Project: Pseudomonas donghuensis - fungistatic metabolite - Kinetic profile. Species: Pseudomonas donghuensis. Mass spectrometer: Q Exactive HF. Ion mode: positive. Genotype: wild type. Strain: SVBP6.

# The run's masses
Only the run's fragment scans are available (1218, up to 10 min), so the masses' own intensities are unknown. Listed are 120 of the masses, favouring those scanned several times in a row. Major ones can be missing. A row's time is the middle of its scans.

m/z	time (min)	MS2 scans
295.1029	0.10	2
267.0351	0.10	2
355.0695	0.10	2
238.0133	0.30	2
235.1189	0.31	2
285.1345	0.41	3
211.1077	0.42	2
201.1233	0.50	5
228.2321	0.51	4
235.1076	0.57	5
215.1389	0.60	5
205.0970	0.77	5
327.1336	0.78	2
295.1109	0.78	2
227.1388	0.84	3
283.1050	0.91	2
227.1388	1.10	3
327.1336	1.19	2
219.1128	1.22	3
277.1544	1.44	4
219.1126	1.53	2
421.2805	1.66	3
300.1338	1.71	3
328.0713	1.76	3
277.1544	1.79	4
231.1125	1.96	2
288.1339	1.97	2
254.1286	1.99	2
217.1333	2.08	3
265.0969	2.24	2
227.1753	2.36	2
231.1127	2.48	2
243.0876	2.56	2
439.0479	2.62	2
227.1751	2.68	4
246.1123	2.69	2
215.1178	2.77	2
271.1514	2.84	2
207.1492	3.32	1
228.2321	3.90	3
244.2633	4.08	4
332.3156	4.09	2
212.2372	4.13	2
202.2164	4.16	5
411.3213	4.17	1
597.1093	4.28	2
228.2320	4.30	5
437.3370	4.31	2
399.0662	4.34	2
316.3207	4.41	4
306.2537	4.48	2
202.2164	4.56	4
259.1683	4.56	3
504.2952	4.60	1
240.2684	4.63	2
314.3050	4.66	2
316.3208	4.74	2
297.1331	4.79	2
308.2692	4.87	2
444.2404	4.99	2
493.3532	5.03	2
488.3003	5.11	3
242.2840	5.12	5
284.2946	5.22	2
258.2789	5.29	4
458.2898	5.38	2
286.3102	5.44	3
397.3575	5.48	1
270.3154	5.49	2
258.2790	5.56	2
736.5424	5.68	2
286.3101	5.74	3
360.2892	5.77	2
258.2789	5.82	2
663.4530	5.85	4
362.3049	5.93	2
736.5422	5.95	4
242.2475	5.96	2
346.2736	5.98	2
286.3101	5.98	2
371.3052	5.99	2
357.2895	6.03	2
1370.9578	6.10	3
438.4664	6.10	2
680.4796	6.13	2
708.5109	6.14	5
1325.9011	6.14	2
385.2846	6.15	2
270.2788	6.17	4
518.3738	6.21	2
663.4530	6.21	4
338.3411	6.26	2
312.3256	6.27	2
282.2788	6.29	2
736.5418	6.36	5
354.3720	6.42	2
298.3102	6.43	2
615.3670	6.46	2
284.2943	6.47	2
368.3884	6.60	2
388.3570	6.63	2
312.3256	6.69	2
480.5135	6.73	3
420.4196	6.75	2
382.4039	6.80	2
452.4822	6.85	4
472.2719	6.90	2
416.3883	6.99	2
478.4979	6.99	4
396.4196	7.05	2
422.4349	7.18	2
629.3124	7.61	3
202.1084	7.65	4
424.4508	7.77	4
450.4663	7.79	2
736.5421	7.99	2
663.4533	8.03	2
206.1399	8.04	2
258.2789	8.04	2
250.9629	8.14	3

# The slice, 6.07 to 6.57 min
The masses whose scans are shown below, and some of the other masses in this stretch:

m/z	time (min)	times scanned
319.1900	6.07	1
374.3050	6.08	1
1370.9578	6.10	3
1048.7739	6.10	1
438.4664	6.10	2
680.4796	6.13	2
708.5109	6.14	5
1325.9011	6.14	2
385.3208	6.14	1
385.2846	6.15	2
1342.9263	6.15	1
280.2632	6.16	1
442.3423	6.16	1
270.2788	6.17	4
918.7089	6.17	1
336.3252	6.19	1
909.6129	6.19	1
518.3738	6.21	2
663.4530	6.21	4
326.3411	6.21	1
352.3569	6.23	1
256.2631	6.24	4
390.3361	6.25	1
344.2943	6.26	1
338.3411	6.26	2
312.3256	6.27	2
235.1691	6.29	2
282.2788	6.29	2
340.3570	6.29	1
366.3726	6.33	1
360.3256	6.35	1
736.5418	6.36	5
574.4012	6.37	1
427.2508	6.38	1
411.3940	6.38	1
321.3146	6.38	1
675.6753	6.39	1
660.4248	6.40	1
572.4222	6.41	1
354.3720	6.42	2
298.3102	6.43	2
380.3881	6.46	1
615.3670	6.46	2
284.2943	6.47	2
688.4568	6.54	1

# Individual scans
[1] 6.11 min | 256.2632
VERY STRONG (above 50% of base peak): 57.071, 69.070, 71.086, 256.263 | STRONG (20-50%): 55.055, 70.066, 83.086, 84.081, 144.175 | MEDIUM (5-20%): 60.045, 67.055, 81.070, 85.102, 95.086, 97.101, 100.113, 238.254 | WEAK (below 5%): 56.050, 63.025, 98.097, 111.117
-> Likely formula C16H33NO ([M+H]+, ion C16H34NO+). (p = 0.85).
Assigned peaks:
- 55.055 = C4H7+
- 56.050 = C3H6N+
- 57.071 = C4H9+
- 60.045 = C2H6NO+
- 67.055 = C5H7+
- 69.070 = C5H9+
- 70.066 = C4H8N+
- 71.086 = C5H11+
- 81.070 = C6H9+
- 83.086 = C6H11+
- 84.081 = C5H10N+
- 85.102 = C6H13+
- 95.086 = C7H11+
- 97.101 = C7H13+
- 98.097 = C6H12N+
- 100.113 = C6H14N+
- 111.117 = C8H15+
- 144.175 = C9H22N+
- 238.254 = C16H32N+ loss of H2O
- 256.263 = C16H34NO+ precursor

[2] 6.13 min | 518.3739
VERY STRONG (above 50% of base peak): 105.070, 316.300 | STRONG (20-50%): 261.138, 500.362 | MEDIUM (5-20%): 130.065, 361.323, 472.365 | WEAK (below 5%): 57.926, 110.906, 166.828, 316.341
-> Low-mass fragments fit 130.065 C9H8N+, 105.070 C8H9+.

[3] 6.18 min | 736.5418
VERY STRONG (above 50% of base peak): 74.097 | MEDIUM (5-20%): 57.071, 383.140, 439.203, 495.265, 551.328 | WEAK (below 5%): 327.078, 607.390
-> Low-mass fragments fit 74.097 C4H12N+. Ranked ion formulas (unconfirmed): C46H75NO4P+ 0.09.

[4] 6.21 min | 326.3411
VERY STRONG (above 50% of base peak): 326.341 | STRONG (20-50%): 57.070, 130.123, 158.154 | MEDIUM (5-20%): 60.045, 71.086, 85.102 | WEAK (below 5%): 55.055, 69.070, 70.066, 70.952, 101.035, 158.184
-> Likely formula C21H43NO ([M+H]+, ion C21H44NO+). (p = 0.94).
Assigned peaks:
- 55.055 = C4H7+
- 57.070 = C4H9+
- 60.045 = C2H6NO+
- 69.070 = C5H9+
- 70.066 = C4H8N+
- 71.086 = C5H11+
- 85.102 = C6H13+
- 130.123 = C7H16NO+
- 158.154 = C9H20NO+
- 326.341 = C21H44NO+ precursor

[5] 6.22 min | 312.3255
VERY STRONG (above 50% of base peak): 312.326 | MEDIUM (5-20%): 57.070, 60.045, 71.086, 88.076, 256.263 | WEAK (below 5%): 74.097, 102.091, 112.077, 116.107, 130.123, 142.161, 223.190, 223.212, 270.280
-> Likely formula C20H41NO ([M+H]+, ion C20H42NO+). (p = 0.94).
Assigned peaks:
- 57.070 = C4H9+
- 60.045 = C2H6NO+
- 71.086 = C5H11+
- 74.097 = C4H12N+
- 88.076 = C4H10NO+
- 102.091 = C5H12NO+
- 116.107 = C6H14NO+
- 130.123 = C7H16NO+
- 256.263 = C16H34NO+ loss of C4H8
- 270.280 = C17H36NO+ loss of C3H6
- 312.326 = C20H42NO+ precursor

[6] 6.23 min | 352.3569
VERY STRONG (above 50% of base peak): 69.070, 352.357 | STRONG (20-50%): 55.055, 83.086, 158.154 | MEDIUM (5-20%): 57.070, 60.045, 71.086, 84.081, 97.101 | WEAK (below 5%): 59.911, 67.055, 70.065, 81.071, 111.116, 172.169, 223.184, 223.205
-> Likely formula C23H45NO ([M+H]+, ion C23H46NO+). (p = 0.76).
Assigned peaks:
- 55.055 = C4H7+
- 57.070 = C4H9+
- 60.045 = C2H6NO+
- 67.055 = C5H7+
- 69.070 = C5H9+
- 70.065 = C4H8N+
- 71.086 = C5H11+
- 83.086 = C6H11+
- 84.081 = C5H10N+
- 97.101 = C7H13+
- 111.116 = C8H15+
- 158.154 = C9H20NO+
- 172.169 = C10H22NO+
- 223.205 = C15H27O+
- 352.357 = C23H46NO+ precursor

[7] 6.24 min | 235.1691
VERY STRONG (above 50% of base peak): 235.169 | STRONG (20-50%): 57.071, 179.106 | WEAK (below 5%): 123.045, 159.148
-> [M+H]+ of C15H22O2, probably 3,5-Ditert-butyl-4-hydroxybenzaldehyde, CC(C)(C)c1cc(C=O)cc(C(C)(C)C)c1O. (p = 0.88).
Assigned peaks:
- 57.071 = C4H9+ from *C(C)(C)C
- 123.045 = C7H7O2+
- 179.106 = C11H15O2+ from *c1cc(C=O)cc(C(C)(C)C)c1O
- 235.169 = C15H23O2+ precursor
Possible structures for C15H22O2 [M+H]+ (probability):
- 3,5-Ditert-butyl-4-hydroxybenzaldehyde, CC(C)(C)c1cc(C=O)cc(C(C)(C)C)c1O 88%
- 3,5-Di-tert-butylsalicylaldehyde, CC(C)(C)c1cc(C=O)c(O)c(C(C)(C)C)c1 6%
- other 6%

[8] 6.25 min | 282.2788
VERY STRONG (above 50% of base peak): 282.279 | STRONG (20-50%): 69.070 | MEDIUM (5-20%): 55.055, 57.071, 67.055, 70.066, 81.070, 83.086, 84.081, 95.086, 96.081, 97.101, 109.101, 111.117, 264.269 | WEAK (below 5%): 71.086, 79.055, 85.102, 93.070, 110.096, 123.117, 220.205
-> The ion is C18H36NO+. (p = 1.00).
Assigned peaks:
- 55.055 = C4H7+
- 57.071 = C4H9+
- 67.055 = C5H7+
- 69.070 = C5H9+
- 70.066 = C4H8N+
- 71.086 = C5H11+
- 79.055 = C6H7+
- 81.070 = C6H9+
- 83.086 = C6H11+
- 84.081 = C5H10N+
- 85.102 = C6H13+
- 93.070 = C7H9+
- 95.086 = C7H11+
- 96.081 = C6H10N+
- 97.101 = C7H13+
- 109.101 = C8H13+
- 110.096 = C7H12N+
- 111.117 = C8H15+
- 123.117 = C9H15+
- 220.205 = C15H26N+
- 264.269 = C18H34N+ loss of H2O
- 282.279 = C18H36NO+ precursor

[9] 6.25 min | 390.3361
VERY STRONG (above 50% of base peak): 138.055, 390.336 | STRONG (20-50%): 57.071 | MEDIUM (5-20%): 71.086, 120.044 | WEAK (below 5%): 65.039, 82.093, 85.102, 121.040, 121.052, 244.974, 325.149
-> Likely formula C25H43NO2 ([M+H]+, ion C25H44NO2+). (p = 0.90).
Assigned peaks:
- 57.071 = C4H9+
- 71.086 = C5H11+
- 85.102 = C6H13+
- 120.044 = C7H6NO+
- 138.055 = C7H8NO2+
- 390.336 = C25H44NO2+ precursor

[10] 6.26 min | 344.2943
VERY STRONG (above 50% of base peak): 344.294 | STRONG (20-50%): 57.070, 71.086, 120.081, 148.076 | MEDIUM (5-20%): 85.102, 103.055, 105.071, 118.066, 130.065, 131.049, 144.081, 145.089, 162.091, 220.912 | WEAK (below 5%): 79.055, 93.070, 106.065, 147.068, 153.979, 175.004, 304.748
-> Likely formula C23H37NO ([M+H]+, ion C23H38NO+). (p = 0.74).
Assigned peaks:
- 57.070 = C4H9+
- 71.086 = C5H11+
- 79.055 = C6H7+
- 85.102 = C6H13+
- 93.070 = C7H9+
- 103.055 = C8H7+
- 105.071 = C8H9+
- 106.065 = C7H8N+
- 118.066 = C8H8N+
- 120.081 = C8H10N+
- 130.065 = C9H8N+
- 131.049 = C9H7O+
- 144.081 = C10H10N+
- 145.089 = C10H11N+•
- 147.068 = C9H9NO+•
- 148.076 = C9H10NO+
- 162.091 = C10H12NO+
- 344.294 = C23H38NO+ precursor

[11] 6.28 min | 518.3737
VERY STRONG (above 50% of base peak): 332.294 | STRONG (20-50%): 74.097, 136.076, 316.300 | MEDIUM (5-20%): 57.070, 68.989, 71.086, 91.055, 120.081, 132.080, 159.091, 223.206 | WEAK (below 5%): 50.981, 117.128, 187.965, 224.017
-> Low-mass fragments fit 159.091 C10H11N2+, 136.076 C8H10NO+, 120.081 C8H10N+, 91.055 C7H7+, 71.086 C5H11+, 57.070 C4H9+.

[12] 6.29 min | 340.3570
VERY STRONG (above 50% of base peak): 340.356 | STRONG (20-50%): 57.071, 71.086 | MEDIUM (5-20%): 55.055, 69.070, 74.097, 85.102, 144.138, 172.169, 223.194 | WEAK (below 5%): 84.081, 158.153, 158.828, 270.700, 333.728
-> Likely formula C22H45NO ([M+H]+, ion C22H46NO+). (p = 0.95).
Assigned peaks:
- 55.055 = C4H7+
- 57.071 = C4H9+
- 69.070 = C5H9+
- 71.086 = C5H11+
- 74.097 = C4H12N+
- 84.081 = C5H10N+
- 85.102 = C6H13+
- 144.138 = C8H18NO+
- 172.169 = C10H22NO+
- 340.356 = C22H46NO+ precursor

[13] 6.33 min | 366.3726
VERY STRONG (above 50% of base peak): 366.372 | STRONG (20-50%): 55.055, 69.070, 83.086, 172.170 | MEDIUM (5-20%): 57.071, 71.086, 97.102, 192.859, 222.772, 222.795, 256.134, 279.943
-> Likely formula C24H47NO ([M+H]+, ion C24H48NO+). (p = 0.87).
Assigned peaks:
- 55.055 = C4H7+
- 57.071 = C4H9+
- 69.070 = C5H9+
- 71.086 = C5H11+
- 83.086 = C6H11+
- 97.102 = C7H13+
- 172.170 = C10H22NO+
- 366.372 = C24H48NO+ precursor

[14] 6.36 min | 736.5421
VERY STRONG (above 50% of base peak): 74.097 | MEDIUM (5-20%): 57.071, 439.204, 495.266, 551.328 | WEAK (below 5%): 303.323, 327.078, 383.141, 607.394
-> Low-mass fragments fit 74.097 C4H12N+. Ranked ion formulas (unconfirmed): C46H75NO4P+ 0.17.

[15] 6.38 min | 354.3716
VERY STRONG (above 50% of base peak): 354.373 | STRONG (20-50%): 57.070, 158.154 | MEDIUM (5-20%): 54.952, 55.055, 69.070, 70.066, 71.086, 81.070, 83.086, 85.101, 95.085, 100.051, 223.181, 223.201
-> Likely formula C23H47NO ([M+H]+, ion C23H48NO+). (p = 0.84).
Assigned peaks:
- 55.055 = C4H7+
- 57.070 = C4H9+
- 69.070 = C5H9+
- 70.066 = C4H8N+
- 71.086 = C5H11+
- 81.070 = C6H9+
- 83.086 = C6H11+
- 85.101 = C6H13+
- 95.085 = C7H11+
- 158.154 = C9H20NO+
- 354.373 = C23H48NO+ precursor

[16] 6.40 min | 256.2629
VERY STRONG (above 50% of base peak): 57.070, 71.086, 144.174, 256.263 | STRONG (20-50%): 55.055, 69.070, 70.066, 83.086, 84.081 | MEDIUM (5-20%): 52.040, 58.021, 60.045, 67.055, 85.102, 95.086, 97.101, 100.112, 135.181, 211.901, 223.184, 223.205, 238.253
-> Likely formula C16H33NO ([M+H]+, ion C16H34NO+). (p = 0.85).
Assigned peaks:
- 55.055 = C4H7+
- 57.070 = C4H9+
- 60.045 = C2H6NO+
- 67.055 = C5H7+
- 69.070 = C5H9+
- 70.066 = C4H8N+
- 71.086 = C5H11+
- 83.086 = C6H11+
- 84.081 = C5H10N+
- 85.102 = C6H13+
- 95.086 = C7H11+
- 97.101 = C7H13+
- 100.112 = C6H14N+
- 144.174 = C9H22N+
- 238.253 = C16H32N+ loss of H2O
- 256.263 = C16H34NO+ precursor

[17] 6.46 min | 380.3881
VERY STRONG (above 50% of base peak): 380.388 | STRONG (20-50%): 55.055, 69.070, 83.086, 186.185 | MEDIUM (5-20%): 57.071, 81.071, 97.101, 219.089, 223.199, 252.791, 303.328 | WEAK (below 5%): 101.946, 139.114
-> Likely formula C25H49NO ([M+H]+, ion C25H50NO+). (p = 0.73).
Assigned peaks:
- 55.055 = C4H7+
- 57.071 = C4H9+
- 69.070 = C5H9+
- 81.071 = C6H9+
- 83.086 = C6H11+
- 97.101 = C7H13+
- 186.185 = C11H24NO+
- 380.388 = C25H50NO+ precursor

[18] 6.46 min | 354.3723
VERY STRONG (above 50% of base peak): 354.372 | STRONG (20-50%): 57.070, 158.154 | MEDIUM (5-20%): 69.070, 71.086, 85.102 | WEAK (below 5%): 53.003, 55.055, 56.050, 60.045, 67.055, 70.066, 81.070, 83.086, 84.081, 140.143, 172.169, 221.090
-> Likely formula C23H47NO ([M+H]+, ion C23H48NO+). (p = 0.86).
Assigned peaks:
- 55.055 = C4H7+
- 57.070 = C4H9+
- 60.045 = C2H6NO+
- 69.070 = C5H9+
- 70.066 = C4H8N+
- 71.086 = C5H11+
- 81.070 = C6H9+
- 83.086 = C6H11+
- 84.081 = C5H10N+
- 85.102 = C6H13+
- 158.154 = C9H20NO+
- 172.169 = C10H22NO+
- 354.372 = C23H48NO+ precursor

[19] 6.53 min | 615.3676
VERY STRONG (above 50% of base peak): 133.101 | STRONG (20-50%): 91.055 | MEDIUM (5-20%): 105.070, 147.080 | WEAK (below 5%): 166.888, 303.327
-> Ranked ion formulas (unconfirmed): C39H51O6+ 0.73. If right, neutral C39H50O6, [M+H]+. Under C39H51O6+: assigned product ions: 147.080 C10H11O+, 133.101 C10H13+, 105.070 C8H9+, 91.055 C7H7+.

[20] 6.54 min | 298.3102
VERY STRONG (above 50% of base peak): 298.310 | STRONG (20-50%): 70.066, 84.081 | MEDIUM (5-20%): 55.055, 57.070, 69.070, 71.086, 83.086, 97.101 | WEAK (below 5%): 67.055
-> Likely formula C19H39NO ([M+H]+, ion C19H40NO+). (p = 0.90).
Assigned peaks:
- 55.055 = C4H7+
- 57.070 = C4H9+
- 67.055 = C5H7+
- 69.070 = C5H9+
- 70.066 = C4H8N+
- 71.086 = C5H11+
- 83.086 = C6H11+
- 84.081 = C5H10N+
- 97.101 = C7H13+
- 298.310 = C19H40NO+ precursor

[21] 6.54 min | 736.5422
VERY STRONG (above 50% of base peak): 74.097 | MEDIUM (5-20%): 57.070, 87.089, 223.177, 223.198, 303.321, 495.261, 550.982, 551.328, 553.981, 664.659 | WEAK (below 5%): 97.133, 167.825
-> Low-mass fragments fit 74.097 C4H12N+, 57.070 C4H9+.

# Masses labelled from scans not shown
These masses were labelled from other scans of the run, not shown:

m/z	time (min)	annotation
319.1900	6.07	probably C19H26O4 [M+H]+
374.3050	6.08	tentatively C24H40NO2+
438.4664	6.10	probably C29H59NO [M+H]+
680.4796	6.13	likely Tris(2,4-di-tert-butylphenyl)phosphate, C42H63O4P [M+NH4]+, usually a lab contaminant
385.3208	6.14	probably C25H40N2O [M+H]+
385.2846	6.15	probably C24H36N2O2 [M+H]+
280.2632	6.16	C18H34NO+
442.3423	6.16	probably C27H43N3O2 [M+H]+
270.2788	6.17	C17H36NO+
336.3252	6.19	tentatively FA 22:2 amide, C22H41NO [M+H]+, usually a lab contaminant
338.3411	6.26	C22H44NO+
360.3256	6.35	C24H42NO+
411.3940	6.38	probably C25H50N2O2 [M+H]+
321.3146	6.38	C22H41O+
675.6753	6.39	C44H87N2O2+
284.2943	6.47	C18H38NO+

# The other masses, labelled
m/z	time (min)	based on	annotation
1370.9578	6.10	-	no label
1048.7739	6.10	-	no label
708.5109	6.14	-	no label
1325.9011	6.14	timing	probably [2M+H]+ of the molecule that gives 680.4796 (likely Tris(2,4-di-tert-butylphenyl)phosphate), usually a lab contaminant
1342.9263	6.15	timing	probably [2M+NH4]+ of the molecule that gives 680.4796 (likely Tris(2,4-di-tert-butylphenyl)phosphate), usually a lab contaminant
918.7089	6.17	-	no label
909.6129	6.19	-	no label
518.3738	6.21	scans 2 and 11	no label
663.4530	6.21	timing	probably [M+H]+ of the molecule that gives 680.4796 (likely Tris(2,4-di-tert-butylphenyl)phosphate), usually a lab contaminant
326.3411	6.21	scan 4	probably C21H43NO [M+H]+
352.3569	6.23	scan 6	probably C23H45NO [M+H]+
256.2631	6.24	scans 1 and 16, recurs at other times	probably C16H33NO [M+H]+ (perhaps background, or a peak's tail)
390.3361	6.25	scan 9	probably C25H43NO2 [M+H]+
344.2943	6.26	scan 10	probably C23H37NO [M+H]+
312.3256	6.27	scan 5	probably C20H41NO [M+H]+
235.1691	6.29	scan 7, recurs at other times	likely 3,5-Ditert-butyl-4-hydroxybenzaldehyde, C15H22O2 [M+H]+, usually a lab contaminant (perhaps background, or a peak's tail)
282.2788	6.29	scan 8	C18H36NO+
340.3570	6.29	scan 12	probably C22H45NO [M+H]+
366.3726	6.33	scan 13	probably C24H47NO [M+H]+
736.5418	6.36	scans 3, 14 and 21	no label
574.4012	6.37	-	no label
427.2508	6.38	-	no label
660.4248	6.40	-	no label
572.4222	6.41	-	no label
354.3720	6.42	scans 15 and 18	probably C23H47NO [M+H]+
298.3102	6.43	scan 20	probably C19H39NO [M+H]+
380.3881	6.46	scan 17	probably C25H49NO [M+H]+
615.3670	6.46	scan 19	no label
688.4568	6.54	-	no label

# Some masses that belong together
- At 6.13 min, 4 masses probably come from one molecule, likely Tris(2,4-di-tert-butylphenyl)phosphate (C42H63O4P), usually a lab contaminant: 680.4796 [M+NH4]+, 663.4530 [M+H]+, 1325.9011 [2M+H]+ and 1342.9263 [2M+NH4]+.